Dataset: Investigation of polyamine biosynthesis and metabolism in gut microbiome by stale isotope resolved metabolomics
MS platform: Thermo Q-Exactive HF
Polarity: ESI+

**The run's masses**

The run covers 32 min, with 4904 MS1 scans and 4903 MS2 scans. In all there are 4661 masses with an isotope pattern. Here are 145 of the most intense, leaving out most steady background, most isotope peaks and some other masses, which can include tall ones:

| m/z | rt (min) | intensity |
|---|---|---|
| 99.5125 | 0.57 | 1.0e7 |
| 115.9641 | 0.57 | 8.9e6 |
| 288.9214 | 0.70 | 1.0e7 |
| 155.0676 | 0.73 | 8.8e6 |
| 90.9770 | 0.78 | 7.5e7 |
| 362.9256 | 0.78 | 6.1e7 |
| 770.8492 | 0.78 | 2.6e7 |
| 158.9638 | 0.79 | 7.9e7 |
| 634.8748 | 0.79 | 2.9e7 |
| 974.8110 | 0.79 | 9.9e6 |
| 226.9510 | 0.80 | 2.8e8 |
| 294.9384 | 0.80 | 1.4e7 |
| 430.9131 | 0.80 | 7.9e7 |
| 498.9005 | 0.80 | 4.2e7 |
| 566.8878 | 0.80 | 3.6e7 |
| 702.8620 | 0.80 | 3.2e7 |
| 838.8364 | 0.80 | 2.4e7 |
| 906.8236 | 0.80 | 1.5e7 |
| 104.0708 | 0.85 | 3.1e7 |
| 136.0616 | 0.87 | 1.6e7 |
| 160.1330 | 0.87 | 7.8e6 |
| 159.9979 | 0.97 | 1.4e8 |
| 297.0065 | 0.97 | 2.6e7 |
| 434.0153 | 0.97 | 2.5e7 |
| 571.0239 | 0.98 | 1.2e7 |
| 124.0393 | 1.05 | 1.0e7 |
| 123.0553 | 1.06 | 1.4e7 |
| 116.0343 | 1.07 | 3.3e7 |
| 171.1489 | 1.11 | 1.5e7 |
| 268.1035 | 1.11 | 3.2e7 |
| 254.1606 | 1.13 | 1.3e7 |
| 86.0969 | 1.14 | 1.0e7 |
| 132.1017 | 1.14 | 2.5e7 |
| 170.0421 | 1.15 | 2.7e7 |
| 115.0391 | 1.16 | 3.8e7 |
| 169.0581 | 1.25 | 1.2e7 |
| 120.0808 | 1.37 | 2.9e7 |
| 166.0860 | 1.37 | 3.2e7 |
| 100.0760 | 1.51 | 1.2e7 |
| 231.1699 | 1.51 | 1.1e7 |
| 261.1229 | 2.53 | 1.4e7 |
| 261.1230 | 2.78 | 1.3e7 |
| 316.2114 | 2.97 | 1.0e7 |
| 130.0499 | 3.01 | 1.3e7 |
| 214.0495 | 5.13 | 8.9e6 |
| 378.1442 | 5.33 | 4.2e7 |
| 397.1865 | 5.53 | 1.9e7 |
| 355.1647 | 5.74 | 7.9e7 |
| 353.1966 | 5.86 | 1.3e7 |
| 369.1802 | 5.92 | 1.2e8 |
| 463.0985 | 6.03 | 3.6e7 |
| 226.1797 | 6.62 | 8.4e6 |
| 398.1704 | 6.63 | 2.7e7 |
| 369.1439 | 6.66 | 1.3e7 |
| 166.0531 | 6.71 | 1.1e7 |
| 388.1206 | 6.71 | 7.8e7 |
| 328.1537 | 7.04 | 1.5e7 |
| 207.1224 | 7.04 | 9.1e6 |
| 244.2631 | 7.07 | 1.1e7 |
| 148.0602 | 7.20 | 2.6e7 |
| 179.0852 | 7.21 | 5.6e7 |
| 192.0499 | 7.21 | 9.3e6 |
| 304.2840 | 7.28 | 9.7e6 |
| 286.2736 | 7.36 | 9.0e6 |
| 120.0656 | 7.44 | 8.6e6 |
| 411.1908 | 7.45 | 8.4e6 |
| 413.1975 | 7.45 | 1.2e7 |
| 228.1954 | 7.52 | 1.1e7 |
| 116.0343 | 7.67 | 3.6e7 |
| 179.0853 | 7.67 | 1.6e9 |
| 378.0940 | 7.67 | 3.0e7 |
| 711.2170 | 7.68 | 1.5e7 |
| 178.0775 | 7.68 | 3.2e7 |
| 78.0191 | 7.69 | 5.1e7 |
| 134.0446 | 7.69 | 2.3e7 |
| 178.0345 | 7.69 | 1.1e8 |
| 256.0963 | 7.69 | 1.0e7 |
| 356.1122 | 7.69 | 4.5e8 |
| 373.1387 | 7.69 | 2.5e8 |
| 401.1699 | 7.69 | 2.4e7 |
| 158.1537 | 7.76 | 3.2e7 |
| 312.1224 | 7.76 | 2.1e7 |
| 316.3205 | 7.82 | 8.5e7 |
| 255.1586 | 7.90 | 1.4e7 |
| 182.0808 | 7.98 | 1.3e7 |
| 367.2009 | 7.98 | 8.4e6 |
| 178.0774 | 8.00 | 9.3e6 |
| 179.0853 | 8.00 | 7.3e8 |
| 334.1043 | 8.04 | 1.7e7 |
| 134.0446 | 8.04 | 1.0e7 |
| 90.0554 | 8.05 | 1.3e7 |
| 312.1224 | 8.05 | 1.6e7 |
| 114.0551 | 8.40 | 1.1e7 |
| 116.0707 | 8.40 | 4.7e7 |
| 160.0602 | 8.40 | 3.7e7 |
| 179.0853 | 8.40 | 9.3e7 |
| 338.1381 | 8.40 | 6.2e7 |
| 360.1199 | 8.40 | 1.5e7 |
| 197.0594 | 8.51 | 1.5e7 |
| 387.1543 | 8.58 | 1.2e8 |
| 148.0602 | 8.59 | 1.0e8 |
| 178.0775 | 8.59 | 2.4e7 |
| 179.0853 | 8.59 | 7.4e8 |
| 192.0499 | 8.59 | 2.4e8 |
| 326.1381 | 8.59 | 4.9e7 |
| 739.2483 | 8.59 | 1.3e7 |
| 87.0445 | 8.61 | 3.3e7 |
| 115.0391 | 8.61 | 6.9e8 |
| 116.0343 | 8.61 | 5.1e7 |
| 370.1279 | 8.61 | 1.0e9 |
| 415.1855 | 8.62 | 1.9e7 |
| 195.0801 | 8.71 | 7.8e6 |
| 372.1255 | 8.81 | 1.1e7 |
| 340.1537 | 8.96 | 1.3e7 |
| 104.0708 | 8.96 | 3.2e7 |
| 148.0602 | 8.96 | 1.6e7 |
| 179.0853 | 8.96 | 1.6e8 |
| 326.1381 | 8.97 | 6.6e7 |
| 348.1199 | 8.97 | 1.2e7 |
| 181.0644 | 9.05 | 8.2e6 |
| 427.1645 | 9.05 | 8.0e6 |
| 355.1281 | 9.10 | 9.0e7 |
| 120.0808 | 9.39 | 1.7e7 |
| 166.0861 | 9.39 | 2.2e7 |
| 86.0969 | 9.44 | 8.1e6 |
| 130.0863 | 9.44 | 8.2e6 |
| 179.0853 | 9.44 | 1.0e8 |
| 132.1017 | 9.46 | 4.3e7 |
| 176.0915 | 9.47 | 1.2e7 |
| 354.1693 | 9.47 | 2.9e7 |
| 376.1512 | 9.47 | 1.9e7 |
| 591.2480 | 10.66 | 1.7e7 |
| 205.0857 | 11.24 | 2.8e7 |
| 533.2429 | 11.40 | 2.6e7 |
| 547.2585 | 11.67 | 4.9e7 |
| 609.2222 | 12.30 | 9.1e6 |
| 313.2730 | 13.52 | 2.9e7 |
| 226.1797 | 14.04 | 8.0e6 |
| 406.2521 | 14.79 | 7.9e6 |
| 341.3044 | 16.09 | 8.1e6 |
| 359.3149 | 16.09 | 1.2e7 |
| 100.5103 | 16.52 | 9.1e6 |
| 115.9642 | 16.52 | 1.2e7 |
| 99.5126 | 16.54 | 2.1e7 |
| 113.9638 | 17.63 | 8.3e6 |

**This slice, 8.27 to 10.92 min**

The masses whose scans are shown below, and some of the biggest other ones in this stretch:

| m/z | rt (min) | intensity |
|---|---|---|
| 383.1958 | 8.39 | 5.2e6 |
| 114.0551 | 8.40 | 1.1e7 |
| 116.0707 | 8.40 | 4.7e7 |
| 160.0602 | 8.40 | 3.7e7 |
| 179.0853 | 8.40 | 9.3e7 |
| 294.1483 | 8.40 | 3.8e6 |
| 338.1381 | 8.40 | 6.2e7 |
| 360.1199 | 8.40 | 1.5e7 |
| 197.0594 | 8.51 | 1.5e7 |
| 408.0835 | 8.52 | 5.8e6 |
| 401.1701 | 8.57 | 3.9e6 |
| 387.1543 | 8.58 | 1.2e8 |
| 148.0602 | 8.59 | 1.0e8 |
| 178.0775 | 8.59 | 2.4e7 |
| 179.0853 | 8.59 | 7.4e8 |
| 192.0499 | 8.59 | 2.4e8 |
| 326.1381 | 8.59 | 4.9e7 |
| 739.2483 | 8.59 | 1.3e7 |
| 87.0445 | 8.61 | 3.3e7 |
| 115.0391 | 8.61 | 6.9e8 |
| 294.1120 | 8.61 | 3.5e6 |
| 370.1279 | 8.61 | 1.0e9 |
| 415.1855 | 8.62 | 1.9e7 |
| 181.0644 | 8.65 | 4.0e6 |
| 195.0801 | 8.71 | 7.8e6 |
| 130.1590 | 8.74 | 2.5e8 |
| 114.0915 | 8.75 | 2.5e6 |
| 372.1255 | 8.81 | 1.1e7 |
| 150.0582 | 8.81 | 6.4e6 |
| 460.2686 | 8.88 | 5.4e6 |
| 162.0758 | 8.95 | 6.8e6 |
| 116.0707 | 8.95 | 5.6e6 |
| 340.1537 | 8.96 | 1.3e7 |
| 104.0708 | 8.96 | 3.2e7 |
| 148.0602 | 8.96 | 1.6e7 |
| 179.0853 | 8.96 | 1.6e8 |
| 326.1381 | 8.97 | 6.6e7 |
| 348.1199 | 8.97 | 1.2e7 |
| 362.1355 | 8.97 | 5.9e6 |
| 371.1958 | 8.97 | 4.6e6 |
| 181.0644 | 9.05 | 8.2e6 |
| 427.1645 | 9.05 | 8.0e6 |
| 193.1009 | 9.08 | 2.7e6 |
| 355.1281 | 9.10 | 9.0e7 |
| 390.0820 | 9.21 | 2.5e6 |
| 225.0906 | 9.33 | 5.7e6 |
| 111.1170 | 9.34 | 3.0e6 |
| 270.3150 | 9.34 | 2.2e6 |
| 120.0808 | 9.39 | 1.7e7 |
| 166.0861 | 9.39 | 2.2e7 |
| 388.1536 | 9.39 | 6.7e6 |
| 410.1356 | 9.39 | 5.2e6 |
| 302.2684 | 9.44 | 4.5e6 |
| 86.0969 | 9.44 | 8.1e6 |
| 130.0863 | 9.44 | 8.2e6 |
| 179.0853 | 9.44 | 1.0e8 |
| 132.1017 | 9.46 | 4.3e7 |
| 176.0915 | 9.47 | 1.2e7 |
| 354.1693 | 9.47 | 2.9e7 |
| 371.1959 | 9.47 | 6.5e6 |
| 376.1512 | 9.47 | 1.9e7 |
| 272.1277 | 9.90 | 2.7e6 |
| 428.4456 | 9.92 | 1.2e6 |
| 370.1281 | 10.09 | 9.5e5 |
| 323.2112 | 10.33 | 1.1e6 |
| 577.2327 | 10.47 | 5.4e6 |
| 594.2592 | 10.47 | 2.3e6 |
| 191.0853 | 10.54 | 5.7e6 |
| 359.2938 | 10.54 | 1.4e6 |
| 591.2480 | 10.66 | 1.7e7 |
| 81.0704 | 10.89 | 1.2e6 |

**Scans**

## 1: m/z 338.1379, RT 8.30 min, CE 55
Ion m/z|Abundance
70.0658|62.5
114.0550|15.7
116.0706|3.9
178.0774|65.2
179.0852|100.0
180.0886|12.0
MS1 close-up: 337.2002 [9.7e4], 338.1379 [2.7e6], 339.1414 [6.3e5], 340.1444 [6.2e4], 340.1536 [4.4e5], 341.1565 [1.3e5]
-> The ion is C20H20NO4+. Confidence 1.00. Class: Fluorenes.
Peaks: 70.0658 = C4H8N+; 114.0550 = C5H8NO2+; 178.0774 = C14H10+•; 179.0852 = C14H11+

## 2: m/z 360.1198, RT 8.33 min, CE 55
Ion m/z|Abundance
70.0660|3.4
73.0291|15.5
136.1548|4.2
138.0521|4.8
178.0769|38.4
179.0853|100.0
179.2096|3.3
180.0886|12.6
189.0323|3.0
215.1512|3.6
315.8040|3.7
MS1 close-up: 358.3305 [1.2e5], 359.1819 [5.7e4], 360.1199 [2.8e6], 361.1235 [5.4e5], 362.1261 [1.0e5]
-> Ion C20H19NNaO4+, likely [M+Na]+ of C20H19NO4; structure open. Confidence 0.92. Class: Fluorenes. This ion alone may not settle the call.
Peaks: 73.0291 = C3H5O2+; 138.0521 = C5H9NNaO2+; 179.0853 = C14H11+

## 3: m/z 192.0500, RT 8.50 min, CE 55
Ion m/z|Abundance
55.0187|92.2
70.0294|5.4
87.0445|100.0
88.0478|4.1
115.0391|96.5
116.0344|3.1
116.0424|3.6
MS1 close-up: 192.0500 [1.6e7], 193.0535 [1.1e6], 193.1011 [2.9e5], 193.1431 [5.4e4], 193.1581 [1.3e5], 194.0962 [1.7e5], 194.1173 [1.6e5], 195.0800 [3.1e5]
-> The ion is C6H10NO6+. Confidence 1.00.
Peaks: 55.0187 = C3H3O+; 70.0294 = C3H4NO+; 87.0445 = C4H7O2+; 115.0391 = C5H7O3+ (loss of CH3NO3)

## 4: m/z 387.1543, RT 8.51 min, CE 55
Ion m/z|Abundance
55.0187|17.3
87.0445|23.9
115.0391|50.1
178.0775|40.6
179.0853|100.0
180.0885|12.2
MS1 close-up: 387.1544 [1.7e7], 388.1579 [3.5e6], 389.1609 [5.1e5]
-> Ion C20H23N2O6+, likely [M+NH4]+ of C20H19NO6; structure open. Confidence 0.91. Class: Fluorenes.
Peaks: 55.0187 = C3H3O+; 87.0445 = C4H7O2+; 115.0391 = C5H7O3+; 178.0775 = C14H10+•; 179.0853 = C14H11+
Chance of each structure for C20H19NO6 [M+NH4]+: COC(=O)CCC(=O)ONC(=O)OCC1c2ccccc2-c2ccccc21 (in silico), p=0.17; not listed, p=0.83

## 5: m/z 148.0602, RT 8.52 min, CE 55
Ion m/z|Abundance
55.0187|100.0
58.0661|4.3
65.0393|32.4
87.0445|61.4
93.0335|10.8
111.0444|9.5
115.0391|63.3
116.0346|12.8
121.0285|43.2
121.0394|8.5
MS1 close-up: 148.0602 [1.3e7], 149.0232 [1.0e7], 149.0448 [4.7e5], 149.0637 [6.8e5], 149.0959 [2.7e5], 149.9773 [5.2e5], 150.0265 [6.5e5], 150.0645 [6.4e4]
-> Ion C5H10NO4+, likely [M+H]+ of C5H9NO4; structure open. Confidence 0.99.
Peaks: 55.0187 = C3H3O+ (loss of C2H7NO3); 58.0661 = C3H8N+ (loss of C2H2O4); 87.0445 = C4H7O2+ (loss of CH3NO2); 116.0346 = C4H6NO3+ (loss of CH4O)
Chance of each structure for C5H9NO4 [M+H]+: 4-O-amino 1-O-methyl butanedioate, COC(=O)CCC(=O)ON, p=0.14; COC(=O)CCC(=O)NO (in silico), p=0.05; not listed, p=0.81

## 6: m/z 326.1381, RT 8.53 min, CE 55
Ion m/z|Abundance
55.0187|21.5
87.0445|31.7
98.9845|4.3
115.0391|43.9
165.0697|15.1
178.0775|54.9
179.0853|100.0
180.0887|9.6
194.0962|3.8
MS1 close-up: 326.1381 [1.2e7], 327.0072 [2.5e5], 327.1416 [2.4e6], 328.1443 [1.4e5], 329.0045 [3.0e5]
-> The ion is C19H20NO4+. Confidence 0.99.
Peaks: 55.0187 = C3H3O+; 87.0445 = C4H7O2+; 115.0391 = C5H7O3+; 165.0697 = C13H9+; 178.0775 = C14H10+•; 179.0853 = C14H11+

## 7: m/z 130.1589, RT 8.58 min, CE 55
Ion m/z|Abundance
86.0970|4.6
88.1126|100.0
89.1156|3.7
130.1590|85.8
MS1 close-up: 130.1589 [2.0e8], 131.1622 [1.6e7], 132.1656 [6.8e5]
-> The ion is C8H20N+. Confidence 1.00. Class: Organonitrogen compounds.
Peaks: 86.0970 = C5H12N+ (loss of C3H8); 88.1126 = C5H14N+ (loss of C3H6); 130.1590 = C8H20N+ (precursor)

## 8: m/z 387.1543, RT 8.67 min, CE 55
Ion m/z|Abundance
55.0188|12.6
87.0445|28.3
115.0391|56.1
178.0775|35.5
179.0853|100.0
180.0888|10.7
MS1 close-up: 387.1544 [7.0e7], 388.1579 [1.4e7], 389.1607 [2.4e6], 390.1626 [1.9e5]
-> Ion C20H23N2O6+, likely [M+NH4]+ of C20H19NO6; structure open. Confidence 0.91. Class: Fluorenes.
Peaks: 55.0188 = C3H3O+; 87.0445 = C4H7O2+; 115.0391 = C5H7O3+; 178.0775 = C14H10+•; 179.0853 = C14H11+
Chance of each structure for C20H19NO6 [M+NH4]+: COC(=O)CCC(=O)ONC(=O)OCC1c2ccccc2-c2ccccc21 (in silico), p=0.17; not listed, p=0.83

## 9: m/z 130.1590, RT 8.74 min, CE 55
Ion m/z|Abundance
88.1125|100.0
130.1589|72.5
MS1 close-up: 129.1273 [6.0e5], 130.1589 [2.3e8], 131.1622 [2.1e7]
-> The ion is C8H20N+. Confidence 1.00. Class: Organonitrogen compounds.
Peaks: 88.1125 = C5H14N+ (loss of C3H6); 130.1589 = C8H20N+ (precursor)

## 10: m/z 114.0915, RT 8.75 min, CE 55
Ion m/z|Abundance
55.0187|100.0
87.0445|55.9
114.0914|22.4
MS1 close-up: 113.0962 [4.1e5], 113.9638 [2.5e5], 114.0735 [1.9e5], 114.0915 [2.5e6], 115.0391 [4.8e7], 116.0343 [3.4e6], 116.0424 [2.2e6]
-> The ion is C6H12NO+. Confidence 1.00.
Peaks: 55.0187 = C3H3O+ (loss of C3H9N); 114.0914 = C6H12NO+ (precursor)

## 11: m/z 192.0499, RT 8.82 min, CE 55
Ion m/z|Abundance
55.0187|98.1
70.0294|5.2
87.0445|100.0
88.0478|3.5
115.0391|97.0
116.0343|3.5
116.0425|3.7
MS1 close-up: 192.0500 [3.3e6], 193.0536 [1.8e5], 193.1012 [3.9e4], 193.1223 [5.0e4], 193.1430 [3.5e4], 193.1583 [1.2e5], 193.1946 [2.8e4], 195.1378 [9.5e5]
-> The ion is C6H10NO6+. Confidence 1.00.
Peaks: 55.0187 = C3H3O+; 70.0294 = C3H4NO+; 87.0445 = C4H7O2+; 115.0391 = C5H7O3+ (loss of CH3NO3)

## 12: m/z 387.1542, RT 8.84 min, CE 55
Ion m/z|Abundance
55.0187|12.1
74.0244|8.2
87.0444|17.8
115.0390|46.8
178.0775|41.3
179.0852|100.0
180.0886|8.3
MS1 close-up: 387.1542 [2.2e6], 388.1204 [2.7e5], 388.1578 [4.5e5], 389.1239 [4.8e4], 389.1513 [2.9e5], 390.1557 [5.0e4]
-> Ion C20H23N2O6+, likely [M+NH4]+ of C20H19NO6; structure open. Confidence 0.91. Class: Fluorenes.
Peaks: 55.0187 = C3H3O+; 74.0244 = C2H4NO2+; 87.0444 = C4H7O2+; 115.0390 = C5H7O3+; 178.0775 = C14H10+•; 179.0852 = C14H11+
Chance of each structure for C20H19NO6 [M+NH4]+: COC(=O)CCC(=O)ONC(=O)OCC1c2ccccc2-c2ccccc21 (in silico), p=0.17; not listed, p=0.83

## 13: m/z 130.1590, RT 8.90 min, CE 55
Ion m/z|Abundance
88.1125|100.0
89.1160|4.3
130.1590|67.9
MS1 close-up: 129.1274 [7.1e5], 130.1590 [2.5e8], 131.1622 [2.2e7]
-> The ion is C8H20N+. Confidence 1.00. Class: Organonitrogen compounds.
Peaks: 88.1125 = C5H14N+ (loss of C3H6); 130.1590 = C8H20N+ (precursor)

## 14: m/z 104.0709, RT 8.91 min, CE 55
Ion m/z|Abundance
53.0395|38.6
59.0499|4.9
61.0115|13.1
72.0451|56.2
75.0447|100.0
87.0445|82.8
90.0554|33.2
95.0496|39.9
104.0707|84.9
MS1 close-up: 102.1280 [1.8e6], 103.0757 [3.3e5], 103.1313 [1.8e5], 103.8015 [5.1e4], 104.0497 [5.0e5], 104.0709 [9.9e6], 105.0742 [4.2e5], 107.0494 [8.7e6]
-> Ion C4H10NO2+, likely [M+H]+ of C4H9NO2; structure open. Confidence 0.95. Class: Carboxylic acids and derivatives.
Peaks: 59.0499 = C3H7O+ (loss of CH3NO); 72.0451 = C3H6NO+ (loss of CH4O); 75.0447 = C3H7O2+ (loss of CH3N); 87.0445 = C4H7O2+ (loss of NH3); 90.0554 = C3H8NO2+ (loss of CH2); 104.0707 = C4H10NO2+ (precursor)

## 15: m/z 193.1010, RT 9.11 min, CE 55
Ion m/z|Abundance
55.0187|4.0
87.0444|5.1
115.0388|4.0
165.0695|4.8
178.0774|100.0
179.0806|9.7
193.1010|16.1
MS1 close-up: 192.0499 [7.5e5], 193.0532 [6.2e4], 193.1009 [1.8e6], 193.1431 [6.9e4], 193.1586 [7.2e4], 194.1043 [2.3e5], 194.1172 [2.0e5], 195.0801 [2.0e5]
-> The ion is C15H13+. Confidence 0.96.
Peaks: 165.0695 = C13H9+ (loss of C2H4); 178.0774 = C14H10+•; 193.1010 = C15H13+ (precursor)
Chance of each structure for C15H14O [M+H-H2O]+: 10-methyl-9,10-dihydroanthracen-9-ol, CC1c2ccccc2C(O)c2ccccc21, p=0.09; p-Methoxystilbene, COc1ccc(C=Cc2ccccc2)cc1, p=0.07; not listed, p=0.84

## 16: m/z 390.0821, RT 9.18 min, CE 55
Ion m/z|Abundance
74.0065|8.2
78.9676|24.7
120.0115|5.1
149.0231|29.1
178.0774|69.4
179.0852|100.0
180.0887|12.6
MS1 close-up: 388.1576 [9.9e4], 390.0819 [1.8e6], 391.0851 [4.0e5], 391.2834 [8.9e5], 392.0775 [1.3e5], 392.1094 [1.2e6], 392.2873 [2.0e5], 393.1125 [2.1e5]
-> The ion is C19H20NO4S2+. Confidence 0.99. Class: Fluorenes.
Peaks: 74.0065 = C2H4NS+; 78.9676 = CH3S2+; 120.0115 = C3H6NO2S+; 149.0231 = C8H5O3+; 178.0774 = C14H10+•; 179.0852 = C14H11+

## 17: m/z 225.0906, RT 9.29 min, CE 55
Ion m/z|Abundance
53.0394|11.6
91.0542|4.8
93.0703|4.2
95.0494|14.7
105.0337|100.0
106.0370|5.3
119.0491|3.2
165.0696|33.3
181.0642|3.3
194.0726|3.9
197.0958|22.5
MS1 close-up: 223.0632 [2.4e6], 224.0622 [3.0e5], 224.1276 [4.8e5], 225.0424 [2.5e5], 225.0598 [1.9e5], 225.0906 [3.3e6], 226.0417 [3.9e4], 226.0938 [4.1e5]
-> The ion is C15H13O2+. Confidence 1.00.
Peaks: 53.0394 = C4H5+; 91.0542 = C7H7+; 93.0703 = C7H9+; 95.0494 = C6H7O+; 105.0337 = C7H5O+; 165.0696 = C13H9+ (loss of C2H4O2); 197.0958 = C14H13O+ (loss of CO)
Chance of each structure for C15H14O3 [M+H-H2O]+: methyl 2-hydroxy-2,2-diphenylacetate, COC(=O)C(O)(c1ccccc1)c1ccccc1, p=0.12; 2-hydroxy-2-methoxy-1,2-diphenylethanone, COC(O)(C(=O)c1ccccc1)c1ccccc1 (in silico), p=0.06; not listed, p=0.82

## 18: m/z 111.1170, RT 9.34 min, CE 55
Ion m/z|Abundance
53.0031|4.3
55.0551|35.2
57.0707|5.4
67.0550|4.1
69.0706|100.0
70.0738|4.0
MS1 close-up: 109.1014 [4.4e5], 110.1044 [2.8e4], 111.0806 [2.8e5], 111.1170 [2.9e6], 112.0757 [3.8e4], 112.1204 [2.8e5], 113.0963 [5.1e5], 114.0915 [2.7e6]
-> The ion is C8H15+. Confidence 1.00.
Peaks: 55.0551 = C4H7+ (loss of C4H8); 57.0707 = C4H9+ (loss of C4H6); 67.0550 = C5H7+ (loss of C3H8); 69.0706 = C5H9+ (loss of C3H6)

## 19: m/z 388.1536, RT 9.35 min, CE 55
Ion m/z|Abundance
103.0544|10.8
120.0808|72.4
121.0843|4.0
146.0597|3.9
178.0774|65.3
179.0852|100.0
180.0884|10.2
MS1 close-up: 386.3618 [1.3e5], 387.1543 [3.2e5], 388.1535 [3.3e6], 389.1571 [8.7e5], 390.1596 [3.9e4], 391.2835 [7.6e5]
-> Ion C24H22NO4+, likely [M+H]+ of C24H21NO4; structure open. Confidence 0.98.
Peaks: 103.0544 = C8H7+; 120.0808 = C8H10N+; 178.0774 = C14H10+•; 179.0852 = C14H11+
Chance of each structure for C24H21NO4 [M+H]+: Fmoc-phenylalanine, O=C(NC(Cc1ccccc1)C(=O)O)OCC1c2ccccc2-c2ccccc21, p=0.50; CN(C(=O)OCC1c2ccccc2-c2ccccc21)C(C(=O)O)c1ccccc1, p=0.05; O=C(NCC(C(=O)O)c1ccccc1)OCC1c2ccccc2-c2ccccc21, p=0.05; not listed, p=0.40

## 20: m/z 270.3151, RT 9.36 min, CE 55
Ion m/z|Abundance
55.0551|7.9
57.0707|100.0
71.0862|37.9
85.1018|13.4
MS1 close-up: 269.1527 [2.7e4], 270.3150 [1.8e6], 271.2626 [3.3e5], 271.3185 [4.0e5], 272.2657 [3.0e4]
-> The ion is C18H40N+. Confidence 1.00. Class: Organonitrogen compounds.
Peaks: 55.0551 = C4H7+; 57.0707 = C4H9+; 71.0862 = C5H11+; 85.1018 = C6H13+

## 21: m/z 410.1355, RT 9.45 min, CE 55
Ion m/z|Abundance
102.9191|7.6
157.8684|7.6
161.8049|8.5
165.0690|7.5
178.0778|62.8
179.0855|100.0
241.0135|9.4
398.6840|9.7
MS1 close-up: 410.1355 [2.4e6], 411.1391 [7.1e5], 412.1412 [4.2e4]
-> Comes out with scan 19, and together they fit one molecule, C24H21NO4, as [M+H]+ there and [M+Na]+ here. The ion is then C24H21NNaO4+.
Peaks: 178.0778 = C14H10+•; 179.0855 = C14H11+

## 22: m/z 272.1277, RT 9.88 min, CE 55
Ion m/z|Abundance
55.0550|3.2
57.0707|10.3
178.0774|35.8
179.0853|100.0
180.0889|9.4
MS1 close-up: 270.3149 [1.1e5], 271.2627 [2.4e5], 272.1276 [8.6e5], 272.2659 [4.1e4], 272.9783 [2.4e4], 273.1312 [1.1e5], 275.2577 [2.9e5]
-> Ion C16H18NO3+, likely [M+NH4]+ of C16H14O3; structure open. Confidence 0.91. Class: Fluorenes.
Peaks: 57.0707 = C4H9+; 178.0774 = C14H10+•; 179.0853 = C14H11+ (loss of C2H7NO3)
Chance of each structure for C16H14O3 [M+NH4]+: O-methoxycarbonyl-(9H-fluoren-9-yl)methanol, COC(=O)OCC1c2ccccc2-c2ccccc21, p=0.27; 9H-fluoren-9-ylmethyl 2-hydroxyacetate, O=C(CO)OCC1c2ccccc2-c2ccccc21, p=0.05; CC(=O)OOCC1c2ccccc2-c2ccccc21 (in silico), p=0.03; not listed, p=0.65

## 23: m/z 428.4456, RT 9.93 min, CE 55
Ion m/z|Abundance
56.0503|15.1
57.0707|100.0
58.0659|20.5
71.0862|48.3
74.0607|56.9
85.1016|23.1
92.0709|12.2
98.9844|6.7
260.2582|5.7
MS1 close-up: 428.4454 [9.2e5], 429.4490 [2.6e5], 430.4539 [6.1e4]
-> Ion C27H58NO2+, likely [M+H]+ of C27H57NO2; structure open. Confidence 0.93.
Peaks: 56.0503 = C3H6N+; 57.0707 = C4H9+; 58.0659 = C3H8N+; 71.0862 = C5H11+; 74.0607 = C3H8NO+; 85.1016 = C6H13+; 92.0709 = C3H10NO2+; 260.2582 = C15H34NO2+

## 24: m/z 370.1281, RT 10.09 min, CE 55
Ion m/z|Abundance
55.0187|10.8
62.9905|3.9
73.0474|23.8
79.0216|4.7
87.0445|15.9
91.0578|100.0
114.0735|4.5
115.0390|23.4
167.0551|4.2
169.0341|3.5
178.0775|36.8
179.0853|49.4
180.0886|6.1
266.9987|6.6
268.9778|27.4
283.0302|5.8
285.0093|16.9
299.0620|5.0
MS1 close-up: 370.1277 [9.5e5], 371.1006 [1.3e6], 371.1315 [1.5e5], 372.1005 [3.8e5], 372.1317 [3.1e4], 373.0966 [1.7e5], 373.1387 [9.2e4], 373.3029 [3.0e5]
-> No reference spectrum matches. No confident formula. By mass alone: 115.0390 C5H7O3+, 87.0445 C4H7O2+.

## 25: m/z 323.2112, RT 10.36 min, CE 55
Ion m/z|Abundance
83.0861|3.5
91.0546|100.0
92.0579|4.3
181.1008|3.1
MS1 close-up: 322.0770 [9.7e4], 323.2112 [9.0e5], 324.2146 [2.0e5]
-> Ion C21H27N2O+, likely [M+H]+ of C21H26N2O; structure open. Confidence 0.95. Class: Benzene and substituted derivatives.
Peaks: 91.0546 = C7H7+
Chance of each structure for C21H26N2O [M+H]+: 3-Cyclohexyl-1,1-dibenzylurea, O=C(NC1CCCCC1)N(Cc1ccccc1)Cc1ccccc1, p=0.33; not listed, p=0.67

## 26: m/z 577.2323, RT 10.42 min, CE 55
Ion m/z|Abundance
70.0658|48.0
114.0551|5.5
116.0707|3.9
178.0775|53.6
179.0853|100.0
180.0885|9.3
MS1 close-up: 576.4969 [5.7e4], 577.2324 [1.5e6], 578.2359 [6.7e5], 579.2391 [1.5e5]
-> Tentatively 2,5-bis(9H-fluoren-9-ylmethoxycarbonylamino)pentanoic acid, O=C(NCCCC(NC(=O)OCC1c2ccccc2-c2ccccc21)C(=O)O)OCC1c2ccccc2-c2ccccc21 (C35H32N2O6, [M+H]+). Confidence 0.68. Class: Fluorenes.
Peaks: 70.0658 = C4H8N+; 114.0551 = C5H8NO2+; 178.0775 = C14H10+•; 179.0853 = C14H11+
Chance of each structure for C35H32N2O6 [M+H]+: 2,5-bis(9H-fluoren-9-ylmethoxycarbonylamino)pentanoic acid, O=C(NCCCC(NC(=O)OCC1c2ccccc2-c2ccccc21)C(=O)O)OCC1c2ccccc2-c2ccccc21, p=0.68; NCCCC(C(=O)O)N(C(=O)OCC1c2ccccc2-c2ccccc21)C(=O)OCC1c2ccccc2-c2ccccc21, p=0.03; not listed, p=0.29

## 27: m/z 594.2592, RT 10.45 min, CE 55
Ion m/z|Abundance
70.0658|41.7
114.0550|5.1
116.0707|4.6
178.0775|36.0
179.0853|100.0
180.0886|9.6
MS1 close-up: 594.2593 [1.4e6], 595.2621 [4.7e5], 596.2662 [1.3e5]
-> Comes out with scan 26, and together they fit one molecule, C35H32N2O6, as [M+H]+ there and [M+NH4]+ here. The ion is then C35H36N3O6+.
Peaks: 70.0658 = C4H8N+; 114.0550 = C5H8NO2+; 116.0707 = C5H10NO2+; 178.0775 = C14H10+•; 179.0853 = C14H11+

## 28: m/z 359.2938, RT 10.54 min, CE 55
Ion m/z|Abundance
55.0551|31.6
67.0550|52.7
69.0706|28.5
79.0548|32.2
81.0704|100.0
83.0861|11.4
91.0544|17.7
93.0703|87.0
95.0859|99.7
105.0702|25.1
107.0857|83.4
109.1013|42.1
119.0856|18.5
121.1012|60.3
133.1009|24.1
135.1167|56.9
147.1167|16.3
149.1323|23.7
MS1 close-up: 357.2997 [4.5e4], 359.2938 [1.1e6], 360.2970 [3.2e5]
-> The ion is C24H39O2+. Confidence 1.00.
Peaks: 55.0551 = C4H7+; 67.0550 = C5H7+; 69.0706 = C5H9+; 79.0548 = C6H7+; 81.0704 = C6H9+; 83.0861 = C6H11+; 91.0544 = C7H7+; 93.0703 = C7H9+; 95.0859 = C7H11+; 105.0702 = C8H9+; 107.0857 = C8H11+; 109.1013 = C8H13+; 119.0856 = C9H11+; 121.1012 = C9H13+; 133.1009 = C10H13+; 135.1167 = C10H15+; 147.1167 = C11H15+; 149.1323 = C11H17+

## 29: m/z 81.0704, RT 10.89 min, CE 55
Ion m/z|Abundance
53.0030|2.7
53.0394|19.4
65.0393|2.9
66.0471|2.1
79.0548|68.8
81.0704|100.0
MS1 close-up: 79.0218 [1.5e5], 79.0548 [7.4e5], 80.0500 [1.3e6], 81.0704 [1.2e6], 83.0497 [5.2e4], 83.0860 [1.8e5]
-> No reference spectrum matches. No confident formula. Mass differences fit C2H4 to 53.0394. By mass alone: 79.0548 C6H7+.

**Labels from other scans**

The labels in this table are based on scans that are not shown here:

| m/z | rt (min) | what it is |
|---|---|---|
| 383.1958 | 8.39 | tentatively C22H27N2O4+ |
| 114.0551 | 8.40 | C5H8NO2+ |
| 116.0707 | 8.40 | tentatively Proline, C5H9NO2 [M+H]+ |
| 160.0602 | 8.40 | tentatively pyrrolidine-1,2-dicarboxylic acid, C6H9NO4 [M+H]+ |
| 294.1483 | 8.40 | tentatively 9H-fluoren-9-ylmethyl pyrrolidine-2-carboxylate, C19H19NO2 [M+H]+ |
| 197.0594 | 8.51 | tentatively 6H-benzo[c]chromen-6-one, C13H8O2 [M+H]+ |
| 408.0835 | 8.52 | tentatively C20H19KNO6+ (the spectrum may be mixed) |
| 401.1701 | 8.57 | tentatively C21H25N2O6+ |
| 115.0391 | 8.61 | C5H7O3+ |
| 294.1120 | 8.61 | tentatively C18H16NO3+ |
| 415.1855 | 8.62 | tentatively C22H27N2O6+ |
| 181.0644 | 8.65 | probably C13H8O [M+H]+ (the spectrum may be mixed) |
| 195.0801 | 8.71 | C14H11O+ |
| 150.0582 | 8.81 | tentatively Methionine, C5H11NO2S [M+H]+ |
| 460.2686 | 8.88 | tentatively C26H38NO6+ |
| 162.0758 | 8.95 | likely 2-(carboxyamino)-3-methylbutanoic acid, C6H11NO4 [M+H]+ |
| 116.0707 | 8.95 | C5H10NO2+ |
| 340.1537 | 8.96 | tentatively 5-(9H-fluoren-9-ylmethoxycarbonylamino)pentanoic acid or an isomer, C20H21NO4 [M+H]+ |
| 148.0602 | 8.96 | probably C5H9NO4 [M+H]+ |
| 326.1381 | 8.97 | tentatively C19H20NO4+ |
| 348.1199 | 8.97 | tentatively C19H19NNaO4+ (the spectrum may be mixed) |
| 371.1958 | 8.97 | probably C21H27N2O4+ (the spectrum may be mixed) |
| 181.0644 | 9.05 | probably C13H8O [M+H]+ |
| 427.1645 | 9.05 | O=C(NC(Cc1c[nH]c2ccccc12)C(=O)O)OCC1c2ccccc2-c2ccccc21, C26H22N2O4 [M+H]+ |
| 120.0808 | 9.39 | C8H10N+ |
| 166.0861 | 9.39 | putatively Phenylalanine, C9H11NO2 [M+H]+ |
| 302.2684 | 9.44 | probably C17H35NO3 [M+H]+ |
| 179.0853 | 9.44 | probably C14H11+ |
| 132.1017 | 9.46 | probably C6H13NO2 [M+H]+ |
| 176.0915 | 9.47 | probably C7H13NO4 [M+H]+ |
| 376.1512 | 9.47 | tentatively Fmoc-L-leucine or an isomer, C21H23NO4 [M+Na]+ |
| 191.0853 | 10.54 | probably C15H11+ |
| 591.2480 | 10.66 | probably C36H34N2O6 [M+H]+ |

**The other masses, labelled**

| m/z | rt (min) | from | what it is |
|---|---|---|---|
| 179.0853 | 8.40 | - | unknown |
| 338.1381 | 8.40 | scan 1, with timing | probably [M+H]+ of the molecule that gives 360.1199 (C20H19NO4) |
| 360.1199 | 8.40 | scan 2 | probably C20H19NO4 [M+Na]+ |
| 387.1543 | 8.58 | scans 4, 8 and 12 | probably C20H19NO6 [M+NH4]+ |
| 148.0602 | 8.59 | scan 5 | probably C5H9NO4 [M+H]+ |
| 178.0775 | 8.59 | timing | probably an in-source fragment of the molecule that gives 387.1543 (C20H19NO6) |
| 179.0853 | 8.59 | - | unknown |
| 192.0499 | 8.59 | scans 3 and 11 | C6H10NO6+ |
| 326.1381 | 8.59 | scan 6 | C19H20NO4+ |
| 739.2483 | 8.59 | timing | probably [2M+H]+ of the molecule that gives 387.1543 (C20H19NO6) |
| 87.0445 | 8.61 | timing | probably an in-source fragment of the molecule that gives 387.1543 (C20H19NO6) |
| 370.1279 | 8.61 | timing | probably [M+H]+ of the molecule that gives 387.1543 (C20H19NO6) |
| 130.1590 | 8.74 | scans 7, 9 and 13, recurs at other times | C8H20N+ (perhaps background, or a peak's tail) |
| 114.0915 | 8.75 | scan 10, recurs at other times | C6H12NO+ (perhaps background, or a peak's tail) |
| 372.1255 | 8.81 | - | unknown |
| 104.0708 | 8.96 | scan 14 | probably C4H9NO2 [M+H]+ |
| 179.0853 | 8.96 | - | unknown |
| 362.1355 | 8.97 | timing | probably [M+Na]+ of the molecule that gives 340.1537 (C20H21NO4) |
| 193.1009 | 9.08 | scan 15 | C15H13+ |
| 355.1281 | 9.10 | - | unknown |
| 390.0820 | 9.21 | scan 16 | C19H20NO4S2+ |
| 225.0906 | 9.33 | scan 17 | C15H13O2+ |
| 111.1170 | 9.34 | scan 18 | C8H15+ |
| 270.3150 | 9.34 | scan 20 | C18H40N+ |
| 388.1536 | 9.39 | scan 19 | probably C24H21NO4 [M+H]+ |
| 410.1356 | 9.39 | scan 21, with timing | probably [M+Na]+ of the molecule that gives 388.1536 (C24H21NO4) |
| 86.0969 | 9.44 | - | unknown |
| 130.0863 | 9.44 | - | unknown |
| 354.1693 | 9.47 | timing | probably [M+H]+ of the molecule that gives 376.1512 (tentatively Fmoc-L-leucine or an isomer) |
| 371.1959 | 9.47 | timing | probably [M+NH4]+ of the molecule that gives 376.1512 (tentatively Fmoc-L-leucine or an isomer) |
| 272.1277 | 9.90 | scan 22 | probably C16H14O3 [M+NH4]+ |
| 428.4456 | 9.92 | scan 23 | probably C27H57NO2 [M+H]+ |
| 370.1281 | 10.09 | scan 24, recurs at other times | unknown (perhaps background, or a peak's tail) |
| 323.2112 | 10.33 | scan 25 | probably C21H26N2O [M+H]+ |
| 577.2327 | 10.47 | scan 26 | tentatively 2,5-bis(9H-fluoren-9-ylmethoxycarbonylamino)pentanoic acid, C35H32N2O6 [M+H]+ |
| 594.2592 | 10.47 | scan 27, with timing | probably [M+NH4]+ of the molecule that gives 577.2327 (C35H32N2O6) |
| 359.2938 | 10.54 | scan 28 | C24H39O2+ |
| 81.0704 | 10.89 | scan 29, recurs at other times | unknown (perhaps background, or a peak's tail) |

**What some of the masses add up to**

- At 8.40 min, 2 masses probably come from one molecule, C20H19NO4: 360.1199 [M+Na]+ and 338.1381 [M+H]+.
- At 8.58 min, 5 masses probably come from one molecule, C20H19NO6: 387.1543 [M+NH4]+, 370.1279 [M+H]+, 739.2483 [2M+H]+, 87.0445 fragment and 178.0775 fragment.
- At 8.96 min, 2 masses probably come from one molecule, tentatively 5-(9H-fluoren-9-ylmethoxycarbonylamino)pentanoic acid or an isomer (C20H21NO4): 340.1537 [M+H]+ and 362.1355 [M+Na]+.
- At 9.39 min, 2 masses probably come from one molecule, C24H21NO4: 388.1536 [M+H]+ and 410.1356 [M+Na]+.
- At 9.47 min, 3 masses probably come from one molecule, tentatively Fmoc-L-leucine or an isomer (C21H23NO4): 376.1512 [M+Na]+, 354.1693 [M+H]+ and 371.1959 [M+NH4]+.
- At 10.47 min, 2 masses probably come from one molecule, tentatively 2,5-bis(9H-fluoren-9-ylmethoxycarbonylamino)pentanoic acid (C35H32N2O6): 577.2327 [M+H]+ and 594.2592 [M+NH4]+.